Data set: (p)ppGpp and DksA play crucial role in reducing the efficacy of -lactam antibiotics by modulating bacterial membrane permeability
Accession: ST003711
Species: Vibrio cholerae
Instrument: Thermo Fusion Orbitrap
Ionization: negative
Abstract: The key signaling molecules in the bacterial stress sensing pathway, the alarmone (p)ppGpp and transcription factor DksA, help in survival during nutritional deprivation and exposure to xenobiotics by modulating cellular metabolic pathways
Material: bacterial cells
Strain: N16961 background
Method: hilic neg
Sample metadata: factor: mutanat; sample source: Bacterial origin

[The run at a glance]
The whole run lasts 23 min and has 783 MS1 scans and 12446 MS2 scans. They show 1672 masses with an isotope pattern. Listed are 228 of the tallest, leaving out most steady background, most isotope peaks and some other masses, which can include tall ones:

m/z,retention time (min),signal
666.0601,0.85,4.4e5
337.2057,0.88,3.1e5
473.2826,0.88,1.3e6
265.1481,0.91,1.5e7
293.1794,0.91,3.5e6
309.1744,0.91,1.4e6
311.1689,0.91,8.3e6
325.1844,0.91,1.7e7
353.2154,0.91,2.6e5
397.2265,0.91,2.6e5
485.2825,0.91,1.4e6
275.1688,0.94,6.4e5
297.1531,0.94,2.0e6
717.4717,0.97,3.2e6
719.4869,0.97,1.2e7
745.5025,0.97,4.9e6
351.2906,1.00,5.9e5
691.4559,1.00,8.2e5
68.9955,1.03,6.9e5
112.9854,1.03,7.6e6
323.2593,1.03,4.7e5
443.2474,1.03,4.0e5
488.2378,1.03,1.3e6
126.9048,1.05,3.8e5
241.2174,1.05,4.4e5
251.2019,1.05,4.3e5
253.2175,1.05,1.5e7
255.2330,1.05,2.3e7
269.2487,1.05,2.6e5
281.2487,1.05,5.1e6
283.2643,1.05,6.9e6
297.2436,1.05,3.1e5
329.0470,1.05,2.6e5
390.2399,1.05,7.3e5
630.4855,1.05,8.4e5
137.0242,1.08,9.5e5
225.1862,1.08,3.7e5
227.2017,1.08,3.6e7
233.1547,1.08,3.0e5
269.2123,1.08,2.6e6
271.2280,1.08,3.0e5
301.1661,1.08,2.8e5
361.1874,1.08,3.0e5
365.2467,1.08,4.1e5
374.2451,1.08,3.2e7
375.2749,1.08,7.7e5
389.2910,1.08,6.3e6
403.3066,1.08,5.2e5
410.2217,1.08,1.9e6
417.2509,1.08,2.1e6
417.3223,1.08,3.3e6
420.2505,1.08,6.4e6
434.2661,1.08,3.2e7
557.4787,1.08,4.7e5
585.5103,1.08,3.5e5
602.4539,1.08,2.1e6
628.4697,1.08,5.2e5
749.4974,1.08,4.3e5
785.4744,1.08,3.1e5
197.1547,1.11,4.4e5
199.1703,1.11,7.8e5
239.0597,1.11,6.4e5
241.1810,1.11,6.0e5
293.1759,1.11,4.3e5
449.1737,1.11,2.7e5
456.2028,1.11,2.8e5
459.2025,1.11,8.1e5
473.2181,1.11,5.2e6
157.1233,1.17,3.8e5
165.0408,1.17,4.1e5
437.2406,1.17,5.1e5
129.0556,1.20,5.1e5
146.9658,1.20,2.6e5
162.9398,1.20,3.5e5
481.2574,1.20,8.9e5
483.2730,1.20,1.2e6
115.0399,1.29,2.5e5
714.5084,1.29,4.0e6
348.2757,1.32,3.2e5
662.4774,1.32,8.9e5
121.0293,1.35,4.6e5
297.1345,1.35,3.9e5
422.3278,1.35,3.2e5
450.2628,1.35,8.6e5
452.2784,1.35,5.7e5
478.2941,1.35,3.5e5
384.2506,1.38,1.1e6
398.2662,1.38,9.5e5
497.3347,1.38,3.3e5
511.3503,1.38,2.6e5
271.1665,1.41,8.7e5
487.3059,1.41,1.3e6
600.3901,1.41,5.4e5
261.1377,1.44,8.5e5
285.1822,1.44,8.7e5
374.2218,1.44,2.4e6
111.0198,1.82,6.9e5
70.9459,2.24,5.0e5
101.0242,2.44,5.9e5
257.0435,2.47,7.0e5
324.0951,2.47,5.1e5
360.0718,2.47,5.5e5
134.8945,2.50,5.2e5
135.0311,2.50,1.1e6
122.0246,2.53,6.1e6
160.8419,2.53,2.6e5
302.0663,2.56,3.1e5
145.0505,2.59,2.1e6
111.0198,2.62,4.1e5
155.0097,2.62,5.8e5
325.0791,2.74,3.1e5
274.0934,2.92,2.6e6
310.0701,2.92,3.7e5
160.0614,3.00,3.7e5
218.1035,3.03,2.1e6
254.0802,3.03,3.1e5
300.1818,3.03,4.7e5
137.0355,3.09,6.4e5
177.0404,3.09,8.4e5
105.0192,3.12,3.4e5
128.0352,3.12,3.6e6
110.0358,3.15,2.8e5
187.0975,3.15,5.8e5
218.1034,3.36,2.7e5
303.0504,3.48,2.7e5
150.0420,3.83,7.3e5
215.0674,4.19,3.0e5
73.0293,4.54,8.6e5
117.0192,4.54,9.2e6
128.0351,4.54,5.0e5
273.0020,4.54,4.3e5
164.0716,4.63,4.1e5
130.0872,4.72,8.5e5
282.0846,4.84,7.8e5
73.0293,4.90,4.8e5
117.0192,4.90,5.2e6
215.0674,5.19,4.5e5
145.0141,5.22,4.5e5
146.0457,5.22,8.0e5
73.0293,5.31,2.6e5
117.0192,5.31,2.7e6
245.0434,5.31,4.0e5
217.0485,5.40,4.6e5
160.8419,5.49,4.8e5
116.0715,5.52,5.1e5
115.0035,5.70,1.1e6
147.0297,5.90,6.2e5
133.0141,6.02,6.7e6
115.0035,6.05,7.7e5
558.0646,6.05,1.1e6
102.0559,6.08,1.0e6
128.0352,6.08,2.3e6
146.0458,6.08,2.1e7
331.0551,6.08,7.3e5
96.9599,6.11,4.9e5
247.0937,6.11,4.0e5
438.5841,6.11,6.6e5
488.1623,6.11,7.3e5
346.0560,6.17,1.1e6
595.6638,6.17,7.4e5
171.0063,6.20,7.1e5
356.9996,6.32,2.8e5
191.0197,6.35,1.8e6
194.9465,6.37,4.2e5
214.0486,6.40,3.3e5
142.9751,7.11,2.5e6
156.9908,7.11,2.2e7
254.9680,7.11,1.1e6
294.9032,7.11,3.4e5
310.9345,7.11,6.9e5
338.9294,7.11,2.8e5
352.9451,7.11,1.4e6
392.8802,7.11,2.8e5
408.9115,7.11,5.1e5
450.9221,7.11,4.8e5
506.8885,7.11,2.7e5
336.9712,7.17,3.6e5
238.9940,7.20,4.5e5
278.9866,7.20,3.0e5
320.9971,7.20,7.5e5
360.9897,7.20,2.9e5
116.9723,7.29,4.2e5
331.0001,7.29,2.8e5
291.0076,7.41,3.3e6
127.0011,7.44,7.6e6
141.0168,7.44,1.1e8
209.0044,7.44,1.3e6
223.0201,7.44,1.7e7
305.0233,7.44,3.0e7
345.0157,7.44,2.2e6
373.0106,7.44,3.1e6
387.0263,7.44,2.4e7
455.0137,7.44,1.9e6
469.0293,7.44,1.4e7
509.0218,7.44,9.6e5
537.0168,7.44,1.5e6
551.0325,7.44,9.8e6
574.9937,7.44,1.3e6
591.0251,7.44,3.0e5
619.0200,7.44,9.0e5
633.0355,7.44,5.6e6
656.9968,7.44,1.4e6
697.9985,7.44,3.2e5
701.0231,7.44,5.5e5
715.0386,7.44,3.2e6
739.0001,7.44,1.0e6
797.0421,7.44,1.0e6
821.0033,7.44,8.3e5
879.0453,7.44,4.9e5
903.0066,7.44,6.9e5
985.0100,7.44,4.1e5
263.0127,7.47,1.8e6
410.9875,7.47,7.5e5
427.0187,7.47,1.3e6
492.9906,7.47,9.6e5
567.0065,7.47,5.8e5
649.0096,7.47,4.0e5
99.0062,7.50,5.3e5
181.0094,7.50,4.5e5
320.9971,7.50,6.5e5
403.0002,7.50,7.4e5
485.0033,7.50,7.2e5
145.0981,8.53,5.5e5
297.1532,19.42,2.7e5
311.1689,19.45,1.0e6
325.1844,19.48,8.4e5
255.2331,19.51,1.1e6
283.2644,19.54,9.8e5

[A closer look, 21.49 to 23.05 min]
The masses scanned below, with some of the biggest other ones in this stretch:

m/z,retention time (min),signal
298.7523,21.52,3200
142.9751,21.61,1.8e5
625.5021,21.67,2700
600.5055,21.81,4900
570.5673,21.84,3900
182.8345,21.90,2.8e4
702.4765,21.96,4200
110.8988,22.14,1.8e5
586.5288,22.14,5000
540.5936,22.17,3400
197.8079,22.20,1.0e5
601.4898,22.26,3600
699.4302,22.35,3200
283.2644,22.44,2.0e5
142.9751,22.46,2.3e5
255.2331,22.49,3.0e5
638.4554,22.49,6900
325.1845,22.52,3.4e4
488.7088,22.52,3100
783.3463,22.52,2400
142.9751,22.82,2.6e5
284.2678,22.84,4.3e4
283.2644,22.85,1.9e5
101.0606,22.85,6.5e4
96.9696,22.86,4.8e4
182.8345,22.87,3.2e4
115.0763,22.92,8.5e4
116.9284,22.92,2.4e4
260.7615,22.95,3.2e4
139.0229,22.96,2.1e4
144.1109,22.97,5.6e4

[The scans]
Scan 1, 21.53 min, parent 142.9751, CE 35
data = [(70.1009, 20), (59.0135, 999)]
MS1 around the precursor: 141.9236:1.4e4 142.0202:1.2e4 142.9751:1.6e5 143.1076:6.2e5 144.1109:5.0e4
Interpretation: Tentative composition C2H4ClO5-. Another ion of the same compound would help confirm this. Estimated probability 0.76. The spectrum may be mixed.

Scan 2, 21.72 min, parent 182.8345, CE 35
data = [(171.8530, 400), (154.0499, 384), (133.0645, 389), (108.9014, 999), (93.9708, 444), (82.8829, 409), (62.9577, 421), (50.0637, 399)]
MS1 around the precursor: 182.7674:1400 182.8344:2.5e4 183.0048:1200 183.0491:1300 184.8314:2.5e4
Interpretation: Reads as inorganic or metal-containing ion. Estimated probability 0.65.

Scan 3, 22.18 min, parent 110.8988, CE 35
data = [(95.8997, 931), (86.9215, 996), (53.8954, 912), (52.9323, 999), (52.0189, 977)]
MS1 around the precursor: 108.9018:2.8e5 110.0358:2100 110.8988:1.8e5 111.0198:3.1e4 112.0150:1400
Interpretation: Reads as inorganic or metal-containing ion. Estimated probability 0.65.

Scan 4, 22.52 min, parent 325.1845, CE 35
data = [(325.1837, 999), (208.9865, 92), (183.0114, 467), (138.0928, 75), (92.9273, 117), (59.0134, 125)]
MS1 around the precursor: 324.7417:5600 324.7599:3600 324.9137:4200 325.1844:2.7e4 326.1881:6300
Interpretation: Likely formula C18H30O3S ([M-H]-, ion C18H29O3S-). Estimated probability 0.77. Likely class: Benzene and substituted derivatives. This scan alone may not settle the call.
Assigned peaks:
- m/z 325.1837 C18H29O3S- (precursor)
- m/z 183.0114 C8H7O3S- loss of C10H22
- m/z 59.0134 C2H3O2-
Candidates for C18H30O3S [M-H]-, with the chance of each:
- 4-dodecan-3-ylbenzenesulfonic acid, CCCCCCCCCC(CC)c1ccc(S(=O)(=O)O)cc1, p=10%
- 4-dodecan-2-ylbenzenesulfonic acid, CCCCCCCCCCC(C)c1ccc(S(=O)(=O)O)cc1, p=6%
- Dodecylbenzenesulfonic acid, CCCCCCCCCCCCc1ccc(S(=O)(=O)O)cc1, p=5%
- 4-dodecan-4-ylbenzenesulfonic acid, CCCCCCCCC(CCC)c1ccc(S(=O)(=O)O)cc1, p=3%
- 4-dodecan-5-ylbenzenesulfonic acid, CCCCCCCC(CCCC)c1ccc(S(=O)(=O)O)cc1, p=3%
- other, p=73%

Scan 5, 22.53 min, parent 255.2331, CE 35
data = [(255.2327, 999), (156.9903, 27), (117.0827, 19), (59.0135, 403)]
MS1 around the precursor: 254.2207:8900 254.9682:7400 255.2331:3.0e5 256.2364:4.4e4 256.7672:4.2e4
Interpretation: Likely formula C16H32O2 ([M-H]-, ion C16H31O2-). Estimated probability 0.75.
Assigned peaks:
- m/z 255.2327 C16H31O2- (precursor)
- m/z 59.0135 C2H3O2- loss of C14H28
Candidates for C16H32O2 [M-H]-, with the chance of each:
- tetradecan-2-yl acetate, CCCCCCCCCCCCC(C)OC(C)=O, p=8%
- Tetradecyl acetate, CCCCCCCCCCCCCCOC(C)=O, p=6%
- tetradecan-6-yl acetate, CCCCCCCCC(CCCCC)OC(C)=O, p=6%
- tetradecan-7-yl acetate, CCCCCCCC(CCCCCC)OC(C)=O, p=6%
- other, p=74%

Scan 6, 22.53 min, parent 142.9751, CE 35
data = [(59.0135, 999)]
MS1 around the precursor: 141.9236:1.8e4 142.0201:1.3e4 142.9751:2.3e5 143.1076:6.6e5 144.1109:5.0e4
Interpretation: Tentative composition C2H4ClO5-. Another ion of the same compound would help confirm this. Estimated probability 0.84. The spectrum may be mixed.

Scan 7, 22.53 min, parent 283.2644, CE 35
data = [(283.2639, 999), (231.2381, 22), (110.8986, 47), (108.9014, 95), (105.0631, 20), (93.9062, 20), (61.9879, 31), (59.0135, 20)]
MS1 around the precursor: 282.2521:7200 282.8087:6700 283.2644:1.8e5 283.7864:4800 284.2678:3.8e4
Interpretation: Tentative composition C18H35O2-. This scan alone may not settle the call.

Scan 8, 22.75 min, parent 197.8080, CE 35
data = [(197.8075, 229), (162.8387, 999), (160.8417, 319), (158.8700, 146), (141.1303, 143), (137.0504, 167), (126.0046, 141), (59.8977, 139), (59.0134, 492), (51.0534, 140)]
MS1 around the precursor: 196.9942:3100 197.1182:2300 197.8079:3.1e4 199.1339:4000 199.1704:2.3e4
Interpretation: Reads as inorganic or metal-containing ion. This scan alone may not settle the call. Estimated probability 0.78.

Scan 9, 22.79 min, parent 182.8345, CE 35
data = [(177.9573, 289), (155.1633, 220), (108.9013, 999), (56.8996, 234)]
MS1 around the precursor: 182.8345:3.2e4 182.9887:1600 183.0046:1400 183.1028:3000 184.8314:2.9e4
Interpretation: Reads as inorganic or metal-containing ion. Estimated probability 0.65.

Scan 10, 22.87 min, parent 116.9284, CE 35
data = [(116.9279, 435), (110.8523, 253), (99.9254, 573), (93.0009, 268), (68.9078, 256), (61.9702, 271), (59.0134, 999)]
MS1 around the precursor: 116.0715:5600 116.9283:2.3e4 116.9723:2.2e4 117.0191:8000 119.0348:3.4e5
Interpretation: Reads as inorganic or metal-containing ion. Estimated probability 0.65. The spectrum may be mixed.

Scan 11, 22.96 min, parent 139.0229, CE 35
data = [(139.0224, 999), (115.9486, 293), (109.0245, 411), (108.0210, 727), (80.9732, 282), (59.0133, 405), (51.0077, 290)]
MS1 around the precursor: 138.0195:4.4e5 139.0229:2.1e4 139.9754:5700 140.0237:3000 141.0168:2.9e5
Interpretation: Composition C6H4NO3-; not identified further. What was isolated is the M+1 isotope of that ion.

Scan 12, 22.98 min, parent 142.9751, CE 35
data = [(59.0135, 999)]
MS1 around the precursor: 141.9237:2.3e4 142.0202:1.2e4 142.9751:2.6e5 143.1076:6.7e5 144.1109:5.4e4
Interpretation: Tentative composition C2H4ClO5-. Another ion of the same compound would help confirm this. Estimated probability 0.63. The spectrum may be mixed.

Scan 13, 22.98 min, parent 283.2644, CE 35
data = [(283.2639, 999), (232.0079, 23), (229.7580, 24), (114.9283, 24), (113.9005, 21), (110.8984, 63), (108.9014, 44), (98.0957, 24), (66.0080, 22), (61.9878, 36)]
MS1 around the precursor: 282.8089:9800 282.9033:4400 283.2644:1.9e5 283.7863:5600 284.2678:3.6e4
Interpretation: Tentative composition C18H35O2-.

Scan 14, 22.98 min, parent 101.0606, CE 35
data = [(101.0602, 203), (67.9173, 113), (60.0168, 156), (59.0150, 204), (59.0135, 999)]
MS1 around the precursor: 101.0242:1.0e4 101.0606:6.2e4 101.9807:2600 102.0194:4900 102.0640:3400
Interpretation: Tentative composition C5H9O2-. Estimated probability 0.66.
Assigned peaks:
- m/z 101.0602 C5H9O2- (precursor)
- m/z 59.0135 C2H3O2- loss of C3H6
Candidates for C5H10O2 [M-H]-, with the chance of each:
- Propyl acetate, CCCOC(C)=O, p=10%
- Isopropyl acetate, CC(=O)OC(C)C, p=6%
- Tetrahydrofurfuryl alcohol, OCC1CCCO1, p=3%
- other, p=81%

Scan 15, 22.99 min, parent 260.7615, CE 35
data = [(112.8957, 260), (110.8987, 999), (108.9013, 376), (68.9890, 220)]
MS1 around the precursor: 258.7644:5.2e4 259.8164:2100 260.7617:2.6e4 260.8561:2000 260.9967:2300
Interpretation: Reads as inorganic or metal-containing ion. This scan alone may not settle the call. Estimated probability 0.78.

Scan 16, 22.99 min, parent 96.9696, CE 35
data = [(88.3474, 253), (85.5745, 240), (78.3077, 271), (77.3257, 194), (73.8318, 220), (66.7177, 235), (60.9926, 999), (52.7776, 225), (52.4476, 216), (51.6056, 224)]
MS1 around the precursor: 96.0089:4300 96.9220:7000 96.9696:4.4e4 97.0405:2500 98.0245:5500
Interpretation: Tentative composition CH2ClO3-. This scan alone may not settle the call. Some main peaks are unassigned, so the spectrum may be mixed.

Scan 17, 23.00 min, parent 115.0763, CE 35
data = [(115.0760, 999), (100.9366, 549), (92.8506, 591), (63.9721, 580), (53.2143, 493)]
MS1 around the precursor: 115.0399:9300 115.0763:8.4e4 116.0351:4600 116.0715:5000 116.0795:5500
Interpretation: Tentative composition C6H11O2-. This scan alone may not settle the call. Some main peaks are unassigned, so the spectrum may be mixed.

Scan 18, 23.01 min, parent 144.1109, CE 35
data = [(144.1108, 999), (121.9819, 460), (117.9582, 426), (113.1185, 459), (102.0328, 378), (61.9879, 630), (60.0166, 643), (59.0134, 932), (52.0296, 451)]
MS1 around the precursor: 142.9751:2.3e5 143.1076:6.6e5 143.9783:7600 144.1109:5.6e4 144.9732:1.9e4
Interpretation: Composition C8H15O2-; not identified further. What was isolated is the M+1 isotope of that ion.

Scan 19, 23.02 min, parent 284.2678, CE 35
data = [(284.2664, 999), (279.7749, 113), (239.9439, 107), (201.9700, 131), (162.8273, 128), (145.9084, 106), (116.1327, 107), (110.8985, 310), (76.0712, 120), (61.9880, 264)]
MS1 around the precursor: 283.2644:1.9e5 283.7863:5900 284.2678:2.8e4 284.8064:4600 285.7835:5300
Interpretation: Tentative composition C18H35O2-. What was isolated is the M+1 isotope of that ion.

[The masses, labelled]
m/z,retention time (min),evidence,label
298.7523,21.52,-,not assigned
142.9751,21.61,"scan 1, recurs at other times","tentatively C2H4ClO5- (the spectrum may be mixed) (perhaps background, or a peak's tail)"
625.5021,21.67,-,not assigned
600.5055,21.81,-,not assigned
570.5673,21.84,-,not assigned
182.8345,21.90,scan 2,probably an inorganic or metal-containing ion
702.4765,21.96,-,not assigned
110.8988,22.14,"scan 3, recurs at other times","probably an inorganic or metal-containing ion (perhaps background, or a peak's tail)"
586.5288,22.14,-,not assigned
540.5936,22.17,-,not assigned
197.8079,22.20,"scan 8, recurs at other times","probably an inorganic or metal-containing ion (perhaps background, or a peak's tail)"
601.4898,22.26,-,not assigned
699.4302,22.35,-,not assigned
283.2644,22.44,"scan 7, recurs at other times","tentatively C18H35O2- (perhaps background, or a peak's tail)"
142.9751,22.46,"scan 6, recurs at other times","tentatively C2H4ClO5- (the spectrum may be mixed) (perhaps background, or a peak's tail)"
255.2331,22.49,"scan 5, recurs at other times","probably C16H32O2 [M-H]- (perhaps background, or a peak's tail)"
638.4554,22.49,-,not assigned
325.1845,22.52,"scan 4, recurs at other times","probably C18H30O3S [M-H]- (perhaps background, or a peak's tail)"
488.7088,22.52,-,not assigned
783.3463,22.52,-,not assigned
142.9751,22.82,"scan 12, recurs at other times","tentatively C2H4ClO5- (the spectrum may be mixed) (perhaps background, or a peak's tail)"
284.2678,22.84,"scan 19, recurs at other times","perhaps an isotope peak of C18H35O2- (perhaps background, or a peak's tail)"
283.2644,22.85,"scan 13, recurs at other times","tentatively C18H35O2- (perhaps background, or a peak's tail)"
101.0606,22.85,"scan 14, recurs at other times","tentatively C5H9O2- (perhaps background, or a peak's tail)"
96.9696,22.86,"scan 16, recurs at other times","tentatively CH2ClO3- (the spectrum may be mixed) (perhaps background, or a peak's tail)"
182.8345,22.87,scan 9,probably an inorganic or metal-containing ion
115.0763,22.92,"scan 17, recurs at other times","tentatively C6H11O2- (the spectrum may be mixed) (perhaps background, or a peak's tail)"
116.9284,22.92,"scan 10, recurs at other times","probably an inorganic or metal-containing ion (perhaps background, or a peak's tail)"
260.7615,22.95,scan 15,probably an inorganic or metal-containing ion
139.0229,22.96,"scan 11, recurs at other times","perhaps an isotope peak of C6H4NO3- (perhaps background, or a peak's tail)"
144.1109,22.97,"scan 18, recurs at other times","perhaps an isotope peak of C8H15O2- (perhaps background, or a peak's tail)"